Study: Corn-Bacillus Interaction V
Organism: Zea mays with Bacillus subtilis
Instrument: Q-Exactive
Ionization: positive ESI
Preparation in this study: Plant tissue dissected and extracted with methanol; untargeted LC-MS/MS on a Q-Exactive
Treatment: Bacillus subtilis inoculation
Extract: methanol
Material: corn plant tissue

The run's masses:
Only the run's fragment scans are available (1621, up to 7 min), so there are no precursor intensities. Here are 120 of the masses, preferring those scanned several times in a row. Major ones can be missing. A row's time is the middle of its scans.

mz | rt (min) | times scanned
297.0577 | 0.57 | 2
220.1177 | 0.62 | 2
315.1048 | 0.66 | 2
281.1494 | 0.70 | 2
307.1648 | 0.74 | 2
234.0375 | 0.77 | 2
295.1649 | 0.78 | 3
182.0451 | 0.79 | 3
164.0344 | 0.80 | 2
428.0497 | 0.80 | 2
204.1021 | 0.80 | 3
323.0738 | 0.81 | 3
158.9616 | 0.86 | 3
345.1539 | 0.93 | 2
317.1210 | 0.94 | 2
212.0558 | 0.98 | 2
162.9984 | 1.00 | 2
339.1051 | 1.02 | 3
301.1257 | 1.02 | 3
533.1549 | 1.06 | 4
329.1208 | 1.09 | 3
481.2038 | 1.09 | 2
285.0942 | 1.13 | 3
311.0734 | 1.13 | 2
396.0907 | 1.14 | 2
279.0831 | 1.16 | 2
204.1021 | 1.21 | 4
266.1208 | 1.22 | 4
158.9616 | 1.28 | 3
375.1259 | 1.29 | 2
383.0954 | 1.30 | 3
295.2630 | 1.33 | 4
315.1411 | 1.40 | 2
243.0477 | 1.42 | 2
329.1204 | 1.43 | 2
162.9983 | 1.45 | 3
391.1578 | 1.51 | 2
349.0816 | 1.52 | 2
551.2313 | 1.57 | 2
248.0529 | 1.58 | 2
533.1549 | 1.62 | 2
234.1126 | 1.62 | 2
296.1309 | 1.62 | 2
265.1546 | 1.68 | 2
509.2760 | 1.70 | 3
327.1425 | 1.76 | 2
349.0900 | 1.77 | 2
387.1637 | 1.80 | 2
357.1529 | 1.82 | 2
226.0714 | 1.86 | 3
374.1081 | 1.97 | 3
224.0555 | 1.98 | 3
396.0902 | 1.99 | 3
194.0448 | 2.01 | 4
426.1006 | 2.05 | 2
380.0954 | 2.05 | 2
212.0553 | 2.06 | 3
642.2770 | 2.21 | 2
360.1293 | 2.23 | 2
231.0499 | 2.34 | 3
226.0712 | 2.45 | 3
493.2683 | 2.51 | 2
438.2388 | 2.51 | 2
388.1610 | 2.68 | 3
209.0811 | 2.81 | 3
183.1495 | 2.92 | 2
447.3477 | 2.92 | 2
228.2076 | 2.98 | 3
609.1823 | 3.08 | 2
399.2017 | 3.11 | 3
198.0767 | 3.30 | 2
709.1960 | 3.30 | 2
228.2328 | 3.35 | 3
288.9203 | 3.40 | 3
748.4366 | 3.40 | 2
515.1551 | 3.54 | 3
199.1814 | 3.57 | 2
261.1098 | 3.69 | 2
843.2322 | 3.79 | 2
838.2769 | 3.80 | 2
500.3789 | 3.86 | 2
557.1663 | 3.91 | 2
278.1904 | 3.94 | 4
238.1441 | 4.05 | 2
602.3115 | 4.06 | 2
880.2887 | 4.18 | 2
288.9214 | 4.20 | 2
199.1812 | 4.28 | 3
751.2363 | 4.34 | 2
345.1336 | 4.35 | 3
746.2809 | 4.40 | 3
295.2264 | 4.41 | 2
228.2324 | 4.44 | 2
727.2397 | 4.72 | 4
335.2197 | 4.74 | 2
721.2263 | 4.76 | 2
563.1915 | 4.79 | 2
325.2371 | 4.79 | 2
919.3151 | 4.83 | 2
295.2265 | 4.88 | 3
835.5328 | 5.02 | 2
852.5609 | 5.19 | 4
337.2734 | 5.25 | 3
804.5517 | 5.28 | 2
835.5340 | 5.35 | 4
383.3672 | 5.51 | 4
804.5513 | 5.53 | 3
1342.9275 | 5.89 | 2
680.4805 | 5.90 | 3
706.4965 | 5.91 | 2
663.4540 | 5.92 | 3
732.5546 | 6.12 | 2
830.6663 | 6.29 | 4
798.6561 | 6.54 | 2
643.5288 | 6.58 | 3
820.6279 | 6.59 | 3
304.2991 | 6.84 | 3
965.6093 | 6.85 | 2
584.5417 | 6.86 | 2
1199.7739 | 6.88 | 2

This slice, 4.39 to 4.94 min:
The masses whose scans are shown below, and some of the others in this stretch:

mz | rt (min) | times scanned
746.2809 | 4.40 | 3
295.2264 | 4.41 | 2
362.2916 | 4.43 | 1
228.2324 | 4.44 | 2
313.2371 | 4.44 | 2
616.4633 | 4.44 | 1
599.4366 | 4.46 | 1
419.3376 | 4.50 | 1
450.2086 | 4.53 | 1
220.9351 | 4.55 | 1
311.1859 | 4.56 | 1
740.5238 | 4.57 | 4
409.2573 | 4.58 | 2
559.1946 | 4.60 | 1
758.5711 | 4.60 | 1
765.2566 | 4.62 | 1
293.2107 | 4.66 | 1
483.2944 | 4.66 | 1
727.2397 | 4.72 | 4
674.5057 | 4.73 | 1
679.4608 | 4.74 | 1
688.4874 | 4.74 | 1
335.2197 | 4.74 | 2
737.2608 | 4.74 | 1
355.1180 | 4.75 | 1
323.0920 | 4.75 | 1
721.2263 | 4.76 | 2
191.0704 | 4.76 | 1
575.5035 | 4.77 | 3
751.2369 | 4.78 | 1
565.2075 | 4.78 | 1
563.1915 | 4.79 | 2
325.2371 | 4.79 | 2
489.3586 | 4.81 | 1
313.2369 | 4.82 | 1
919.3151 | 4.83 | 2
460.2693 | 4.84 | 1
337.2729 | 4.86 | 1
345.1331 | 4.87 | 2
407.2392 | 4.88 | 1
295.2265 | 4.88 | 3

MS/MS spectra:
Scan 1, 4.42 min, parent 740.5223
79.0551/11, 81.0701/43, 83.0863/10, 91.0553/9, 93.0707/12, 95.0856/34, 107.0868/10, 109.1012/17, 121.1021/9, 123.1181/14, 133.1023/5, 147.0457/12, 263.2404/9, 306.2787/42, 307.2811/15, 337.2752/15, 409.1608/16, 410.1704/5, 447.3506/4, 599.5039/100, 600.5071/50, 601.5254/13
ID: Lipid: PE 36:4 (C41H74NO8P, [M+H]+).
Fragment ions: 79.0551 C6H7+; 81.0701 C6H9+; 83.0863 C6H11+; 93.0707 C7H9+; 95.0856 C7H11+; 109.1012 C8H13+; 121.1021 C9H13+; 306.2787 C20H36NO+; 337.2752 C21H37O3+; 599.5039 C39H67O4+

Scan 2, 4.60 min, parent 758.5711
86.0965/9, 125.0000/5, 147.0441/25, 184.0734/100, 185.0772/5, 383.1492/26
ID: Level 3: PC 34:2 | C42H80NO8P | [M+H]+. Sum composition; the individual chains are not resolved.
Fragment ions: 86.0965 C5H12N+; 125.0000 C2H6O4P+; 147.0441 C9H7O2+; 184.0734 C5H15NO4P+

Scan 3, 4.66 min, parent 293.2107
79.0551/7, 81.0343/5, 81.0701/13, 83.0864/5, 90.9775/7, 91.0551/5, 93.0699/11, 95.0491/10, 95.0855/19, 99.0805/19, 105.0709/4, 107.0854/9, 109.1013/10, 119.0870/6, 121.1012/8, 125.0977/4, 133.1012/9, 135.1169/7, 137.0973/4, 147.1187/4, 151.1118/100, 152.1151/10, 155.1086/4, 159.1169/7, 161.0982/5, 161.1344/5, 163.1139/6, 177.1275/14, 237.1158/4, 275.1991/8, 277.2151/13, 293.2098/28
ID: Composition C18H29O3+; not identified further. Estimated probability 1.00.
Fragment ions: 79.0551 C6H7+; 81.0343 C5H5O+; 81.0701 C6H9+; 83.0864 C6H11+; 91.0551 C7H7+; 93.0699 C7H9+; 95.0491 C6H7O+; 95.0855 C7H11+; 99.0805 C6H11O+; 107.0854 C8H11+; 109.1013 C8H13+; 121.1012 C9H13+; 133.1012 C10H13+; 135.1169 C10H15+; 151.1118 C10H15O+; 159.1169 C12H15+; 177.1275 C12H17O+; 275.1991 C18H27O2+ (H2O lost); 293.2098 precursor

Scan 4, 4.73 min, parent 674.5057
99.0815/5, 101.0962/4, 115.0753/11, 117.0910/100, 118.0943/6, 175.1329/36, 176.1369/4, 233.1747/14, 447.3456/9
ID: [M+NH4]+ of C33H68O12, probably PPG (11), CC(O)COC(C)COC(C)COC(C)COC(C)COC(C)COC(C)COC(C)COC(C)COC(C)COC(C)CO. Estimated probability 0.71. Class: Organooxygen compounds.
Possible structures for C33H68O12 [M+NH4]+ (probability): PPG (11), CC(O)COC(C)COC(C)COC(C)COC(C)COC(C)COC(C)COC(C)COC(C)COC(C)COC(C)CO (0.71); not listed (0.29)
Fragment ions: 101.0962 C6H13O+; 115.0753 C6H11O2+; 117.0910 C6H13O2+; 175.1329 C9H19O3+; 233.1747 C12H25O4+

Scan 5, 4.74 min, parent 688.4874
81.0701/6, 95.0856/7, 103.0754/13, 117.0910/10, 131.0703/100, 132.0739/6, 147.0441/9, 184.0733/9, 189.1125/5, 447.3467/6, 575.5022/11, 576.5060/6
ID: C33H70NO13+; most likely C33H66O13 as [M+NH4]+. No structure assigned. A better scan would help confirm this. Estimated probability 0.80.
Possible structures for C33H66O13 [M+NH4]+ (probability): CC(O)COC(C)COC(C)COC(C)COC(C)COC(C)COC(C)COC(C)COC(C)COC(C)COC(C)C(=O)O (in silico) (0.10); CC(O)COC(C)COC(C)COC(C)COC(C)COC(C)COC(C)COC(C)COC(C)COC(C)COCCC(=O)O (0.05); not listed (0.85)
Fragment ions: 81.0701 C6H9+; 95.0856 C7H11+; 103.0754 C5H11O2+; 117.0910 C6H13O2+; 131.0703 C6H11O3+; 147.0441 C9H7O2+; 189.1125 C9H17O4+

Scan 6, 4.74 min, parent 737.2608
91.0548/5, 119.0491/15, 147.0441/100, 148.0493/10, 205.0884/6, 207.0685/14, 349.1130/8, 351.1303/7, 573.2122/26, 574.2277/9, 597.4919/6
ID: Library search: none. Formula: undetermined. Small ions: 91.0548 C7H7+.

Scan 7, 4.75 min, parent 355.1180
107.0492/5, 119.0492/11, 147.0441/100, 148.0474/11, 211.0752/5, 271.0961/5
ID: Level 3: related to the [M+H]+ ion of Bisdemethoxycurcumin, O=C(C=Cc1ccc(O)cc1)CC(=O)C=Cc1ccc(O)cc1, with +CH2O2 (+46.0055 Da). Likely C20H18O6, observed as [M+H]+. The scaffold is a hypothesis.
Fragment ions: 107.0492 C7H7O+; 119.0492 C8H7O+; 147.0441 C9H7O2+; 271.0961 C16H15O4+ (C4H4O2 lost)

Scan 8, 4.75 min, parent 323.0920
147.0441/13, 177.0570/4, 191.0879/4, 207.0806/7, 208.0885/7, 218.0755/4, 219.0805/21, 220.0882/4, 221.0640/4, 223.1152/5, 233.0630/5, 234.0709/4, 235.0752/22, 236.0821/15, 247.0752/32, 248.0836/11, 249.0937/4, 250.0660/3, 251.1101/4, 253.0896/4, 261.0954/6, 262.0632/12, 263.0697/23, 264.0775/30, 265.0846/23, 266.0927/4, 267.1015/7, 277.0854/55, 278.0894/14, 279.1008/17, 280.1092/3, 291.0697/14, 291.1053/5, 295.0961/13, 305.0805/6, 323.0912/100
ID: C19H15O5+; most likely C19H14O5 as [M+H]+. No structure assigned. Estimated probability 0.76.
Fragment ions: 147.0441 C9H7O2+; 207.0806 C15H11O+; 208.0885 C15H12O+•; 219.0805 C16H11O+; 235.0752 C16H11O2+ (C3H4O3 lost); 236.0821 C16H12O2+•; 247.0752 C17H11O2+ (C2H4O3 lost); 248.0836 C17H12O2+•; 262.0632 C17H10O3+•; 263.0697 C17H11O3+ (C2H4O2 lost); 264.0775 C17H12O3+•; 265.0846 C17H13O3+ (C2H2O2 lost); 267.1015 C17H15O3+ (C2O2 lost); 277.0854 C18H13O3+ (CH2O2 lost); 279.1008 C18H15O3+ (CO2 lost); 295.0961 C18H15O4+ (CO lost); 305.0805 C19H13O4+ (H2O lost); 323.0912 precursor

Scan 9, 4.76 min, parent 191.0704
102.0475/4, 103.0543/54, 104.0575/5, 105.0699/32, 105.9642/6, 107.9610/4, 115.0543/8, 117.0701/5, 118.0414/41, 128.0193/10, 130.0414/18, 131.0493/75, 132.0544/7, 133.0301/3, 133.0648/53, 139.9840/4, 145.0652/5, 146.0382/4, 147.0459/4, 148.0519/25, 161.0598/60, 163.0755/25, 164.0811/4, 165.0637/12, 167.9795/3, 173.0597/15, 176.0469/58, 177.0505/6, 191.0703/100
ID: Composition C11H11O3+; not identified further. Estimated probability 0.99.
Fragment ions: 103.0543 C8H7+ (C3H4O3 lost); 105.0699 C8H9+ (C3H2O3 lost); 115.0543 C9H7+ (C2H4O3 lost); 117.0701 C9H9+ (C2H2O3 lost); 118.0414 C8H6O+•; 130.0414 C9H6O+•; 131.0493 C9H7O+ (C2H4O2 lost); 133.0648 C9H9O+ (C2H2O2 lost); 145.0652 C10H9O+ (CH2O2 lost); 148.0519 C9H8O2+•; 161.0598 C10H9O2+ (CH2O lost); 163.0755 C10H11O2+ (CO lost); 173.0597 C11H9O2+ (H2O lost); 176.0469 C10H8O3+•; 191.0703 precursor

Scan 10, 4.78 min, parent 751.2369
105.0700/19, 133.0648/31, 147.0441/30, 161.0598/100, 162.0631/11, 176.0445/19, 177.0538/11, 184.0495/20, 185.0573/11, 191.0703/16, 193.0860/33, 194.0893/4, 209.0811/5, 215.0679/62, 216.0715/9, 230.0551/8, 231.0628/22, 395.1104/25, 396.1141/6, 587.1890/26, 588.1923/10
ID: C40H40NaO13+; most likely C40H40O13 as [M+Na]+. No structure assigned. Estimated probability 0.94.
Fragment ions: 105.0700 C8H9+; 133.0648 C9H9O+; 147.0441 C9H7O2+; 161.0598 C10H9O2+; 176.0445 C8H9NaO3+•; 177.0538 C10H9O3+; 184.0495 C10H9NaO2+•; 185.0573 C10H10NaO2+; 191.0703 C11H11O3+; 193.0860 C11H13O3+; 209.0811 C11H13O4+; 215.0679 C11H12NaO3+; 231.0628 C11H12NaO4+

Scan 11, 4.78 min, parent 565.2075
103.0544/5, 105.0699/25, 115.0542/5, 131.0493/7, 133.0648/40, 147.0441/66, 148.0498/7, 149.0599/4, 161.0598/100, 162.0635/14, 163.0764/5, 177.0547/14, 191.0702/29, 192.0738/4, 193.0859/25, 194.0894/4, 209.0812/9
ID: Tentative composition C31H33O10+. Estimated probability 0.82.
Possible structures (probability): COc1cc(C(O)C(C)Oc2c(OC)cc(C=CCOC(=O)C=Cc3ccc(O)cc3)cc2OC)cc2c1OCO2 as [M+H]+ (in silico) (0.08); COc1cc(C(O)C(COC(=O)C=Cc2ccc(O)cc2)Oc2c(OC)cc(C=CCO)cc2OC)cc(OC)c1O as [M+H-H2O]+ (in silico) (0.03); not listed (0.89)
Fragment ions: 103.0544 C8H7+; 105.0699 C8H9+; 115.0542 C9H7+; 131.0493 C9H7O+; 133.0648 C9H9O+; 147.0441 C9H7O2+; 149.0599 C9H9O2+; 161.0598 C10H9O2+; 177.0547 C10H9O3+; 191.0702 C11H11O3+; 193.0859 C11H13O3+; 209.0812 C11H13O4+

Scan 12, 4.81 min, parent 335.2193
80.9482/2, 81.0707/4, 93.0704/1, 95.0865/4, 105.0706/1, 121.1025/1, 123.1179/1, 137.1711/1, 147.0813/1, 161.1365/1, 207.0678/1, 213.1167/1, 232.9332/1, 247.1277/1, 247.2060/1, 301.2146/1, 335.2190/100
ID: C18H32NaO4+; most likely C18H32O4 as [M+Na]+. No structure assigned. A better scan would help confirm this. Estimated probability 0.85.
Fragment ions: 81.0707 C6H9+; 93.0704 C7H9+; 95.0865 C7H11+; 105.0706 C8H9+; 147.0813 C10H11O+; 247.2060 C17H27O+; 335.2190 precursor

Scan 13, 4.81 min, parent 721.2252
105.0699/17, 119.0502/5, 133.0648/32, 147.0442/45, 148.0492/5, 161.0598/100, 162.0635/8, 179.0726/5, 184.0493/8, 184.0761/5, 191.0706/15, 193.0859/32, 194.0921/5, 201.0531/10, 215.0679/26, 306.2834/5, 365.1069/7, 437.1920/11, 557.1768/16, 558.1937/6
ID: Tentatively Dadahol A, COc1cc(C(O)C(COC(=O)C=Cc2ccc(O)cc2)Oc2c(OC)cc(C=CCOC(=O)C=Cc3ccc(O)cc3)cc2OC)ccc1O (C39H38O12, [M+Na]+). Estimated probability 0.65.
Possible structures for C39H38O12 [M+Na]+ (probability): Dadahol A, COc1cc(C(O)C(COC(=O)C=Cc2ccc(O)cc2)Oc2c(OC)cc(C=CCOC(=O)C=Cc3ccc(O)cc3)cc2OC)ccc1O (0.65); COc1cc(C(OC(=O)C=Cc2ccc(O)cc2)C(COC(=O)C=Cc2ccc(O)cc2)Oc2c(OC)cc(C=CCO)cc2OC)ccc1O (in silico) (0.03); not listed (0.32)
Fragment ions: 105.0699 C8H9+; 133.0648 C9H9O+; 147.0442 C9H7O2+; 161.0598 C10H9O2+; 191.0706 C11H11O3+; 193.0859 C11H13O3+; 201.0531 C10H10NaO3+; 215.0679 C11H12NaO3+; 557.1768 C30H30NaO9+

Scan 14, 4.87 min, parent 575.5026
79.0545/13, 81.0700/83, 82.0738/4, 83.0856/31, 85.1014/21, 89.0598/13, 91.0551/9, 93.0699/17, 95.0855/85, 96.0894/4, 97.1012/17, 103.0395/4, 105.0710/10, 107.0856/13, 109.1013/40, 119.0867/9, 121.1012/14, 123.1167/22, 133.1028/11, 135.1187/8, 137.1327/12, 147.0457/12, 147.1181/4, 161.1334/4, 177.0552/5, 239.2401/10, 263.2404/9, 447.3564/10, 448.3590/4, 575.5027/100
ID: Tentative composition C37H67O4+. The call may need more than this one scan. Estimated probability 0.63.
Fragment ions: 79.0545 C6H7+; 81.0700 C6H9+; 83.0856 C6H11+; 85.1014 C6H13+; 91.0551 C7H7+; 93.0699 C7H9+; 95.0855 C7H11+; 97.1012 C7H13+; 103.0395 C4H7O3+; 107.0856 C8H11+; 109.1013 C8H13+; 121.1012 C9H13+; 123.1167 C9H15+; 137.1327 C10H17+; 161.1334 C12H17+; 177.0552 C10H9O3+; 575.5027 precursor

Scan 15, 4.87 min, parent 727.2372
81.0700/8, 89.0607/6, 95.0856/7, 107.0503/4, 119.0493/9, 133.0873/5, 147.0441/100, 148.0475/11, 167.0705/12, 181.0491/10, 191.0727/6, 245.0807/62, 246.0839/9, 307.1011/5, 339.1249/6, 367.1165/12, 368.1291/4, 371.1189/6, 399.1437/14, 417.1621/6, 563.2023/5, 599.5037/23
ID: C40H39O13+; most likely C40H38O13 as [M+H]+. No structure assigned. Estimated probability 0.73.
Possible structures for C40H38O13 [M+H]+ (probability): COc1cc(C2OC(c3cc(OC)c(O)c(OC)c3)C(COC(=O)C=Cc3ccc(O)cc3)C2COC(=O)C=Cc2ccc(O)cc2)cc(C=O)c1O (0.10); not listed (0.90)
Fragment ions: 81.0700 C6H9+; 89.0607 C4H9O2+; 95.0856 C7H11+; 119.0493 C8H7O+; 147.0441 C9H7O2+; 167.0705 C9H11O3+; 181.0491 C9H9O4+; 245.0807 C14H13O4+; 307.1011 C12H19O9+; 367.1165 C21H19O6+; 371.1189 C13H23O12+; 399.1437 C22H23O7+

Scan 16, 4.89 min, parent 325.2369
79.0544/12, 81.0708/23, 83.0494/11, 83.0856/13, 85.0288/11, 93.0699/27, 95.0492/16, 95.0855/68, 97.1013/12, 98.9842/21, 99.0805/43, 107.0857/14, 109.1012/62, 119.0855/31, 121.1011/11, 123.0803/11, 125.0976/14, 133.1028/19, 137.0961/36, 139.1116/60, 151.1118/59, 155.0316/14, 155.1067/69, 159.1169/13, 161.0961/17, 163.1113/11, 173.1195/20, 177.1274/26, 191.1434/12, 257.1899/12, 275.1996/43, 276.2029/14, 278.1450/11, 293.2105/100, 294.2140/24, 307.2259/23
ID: Tentatively the lipid FA 18:3;O2 methyl ester (C19H32O4, [M+H]+). Estimated probability 0.51.
Fragment ions: 79.0544 C6H7+; 81.0708 C6H9+; 83.0494 C5H7O+; 83.0856 C6H11+; 85.0288 C4H5O2+; 93.0699 C7H9+; 95.0492 C6H7O+; 95.0855 C7H11+; 97.1013 C7H13+; 99.0805 C6H11O+; 107.0857 C8H11+; 109.1012 C8H13+; 119.0855 C9H11+; 121.1011 C9H13+; 123.0803 C8H11O+; 137.0961 C9H13O+; 139.1116 C9H15O+; 151.1118 C10H15O+; 155.1067 C9H15O2+; 159.1169 C12H15+; 161.0961 C11H13O+; 163.1113 C11H15O+; 177.1274 C12H17O+; 191.1434 C13H19O+; 257.1899 C18H25O+; 275.1996 C18H27O2+; 293.2105 C18H29O3+ (CH4O lost); 307.2259 C19H31O3+ (H2O lost)

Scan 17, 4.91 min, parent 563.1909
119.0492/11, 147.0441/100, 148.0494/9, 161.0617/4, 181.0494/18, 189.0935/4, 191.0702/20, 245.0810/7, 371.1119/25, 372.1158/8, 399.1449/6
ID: Tentative composition C31H31O10+. Estimated probability 0.83.
Fragment ions: 119.0492 C8H7O+; 147.0441 C9H7O2+; 181.0494 C9H9O4+; 191.0702 C11H11O3+; 245.0810 C14H13O4+; 371.1119 C20H19O7+; 399.1449 C22H23O7+

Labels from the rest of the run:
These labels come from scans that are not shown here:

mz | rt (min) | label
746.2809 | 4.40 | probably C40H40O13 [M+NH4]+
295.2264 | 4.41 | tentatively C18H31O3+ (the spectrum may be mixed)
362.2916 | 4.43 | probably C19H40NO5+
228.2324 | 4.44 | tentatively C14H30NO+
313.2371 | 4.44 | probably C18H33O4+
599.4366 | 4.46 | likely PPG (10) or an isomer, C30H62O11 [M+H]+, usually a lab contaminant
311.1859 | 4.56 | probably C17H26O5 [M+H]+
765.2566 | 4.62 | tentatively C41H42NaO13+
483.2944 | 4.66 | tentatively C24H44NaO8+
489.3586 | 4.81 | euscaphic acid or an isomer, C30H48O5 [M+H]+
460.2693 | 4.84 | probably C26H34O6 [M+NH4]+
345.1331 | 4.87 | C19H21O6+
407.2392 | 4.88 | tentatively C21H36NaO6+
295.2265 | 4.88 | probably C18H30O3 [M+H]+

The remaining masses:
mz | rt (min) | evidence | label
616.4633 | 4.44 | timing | probably [M+NH4]+ of the molecule that gives 599.4366 (likely PPG (10) or an isomer), usually a lab contaminant
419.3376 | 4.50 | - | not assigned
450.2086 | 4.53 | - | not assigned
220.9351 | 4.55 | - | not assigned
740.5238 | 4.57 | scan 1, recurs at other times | PE 36:4, C41H74NO8P [M+H]+ (perhaps background, or a peak's tail)
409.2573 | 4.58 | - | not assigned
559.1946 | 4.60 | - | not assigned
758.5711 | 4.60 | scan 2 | PC 34:2, C42H80NO8P [M+H]+
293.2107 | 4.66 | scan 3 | C18H29O3+
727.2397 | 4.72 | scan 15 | probably C40H38O13 [M+H]+
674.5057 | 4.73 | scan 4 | likely PPG (11), C33H68O12 [M+NH4]+, usually a lab contaminant
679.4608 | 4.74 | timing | probably [M+Na]+ of the molecule that gives 674.5057 (likely PPG (11)), usually a lab contaminant
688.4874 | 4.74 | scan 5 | probably C33H66O13 [M+NH4]+
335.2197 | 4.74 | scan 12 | probably C18H32O4 [M+Na]+
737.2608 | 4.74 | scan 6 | not assigned
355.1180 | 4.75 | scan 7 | probably C20H18O6 [M+H]+
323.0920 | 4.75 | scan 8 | probably C19H14O5 [M+H]+
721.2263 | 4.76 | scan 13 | tentatively Dadahol A, C39H38O12 [M+Na]+
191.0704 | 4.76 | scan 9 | C11H11O3+
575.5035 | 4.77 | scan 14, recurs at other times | tentatively C37H67O4+ (perhaps background, or a peak's tail)
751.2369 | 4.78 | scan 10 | probably C40H40O13 [M+Na]+
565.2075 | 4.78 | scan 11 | tentatively C31H33O10+
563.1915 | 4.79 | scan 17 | tentatively C31H31O10+
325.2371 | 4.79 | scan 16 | tentatively FA 18:3;O2 methyl ester, C19H32O4 [M+H]+
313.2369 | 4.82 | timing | probably [M+H]+ of the molecule that gives 335.2197 (C18H32O4)
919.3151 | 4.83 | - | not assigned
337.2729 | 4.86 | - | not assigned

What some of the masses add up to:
- At 4.46 min, 2 masses probably come from one molecule, likely PPG (10) or an isomer (C30H62O11), usually a lab contaminant: 599.4366 [M+H]+ and 616.4633 [M+NH4]+.
- At 4.73 min, 2 masses probably come from one molecule, likely PPG (11) (C33H68O12), usually a lab contaminant: 674.5057 [M+NH4]+ and 679.4608 [M+Na]+.
- At 4.74 min, 2 masses probably come from one molecule, C18H32O4: 335.2197 [M+Na]+ and 313.2369 [M+H]+.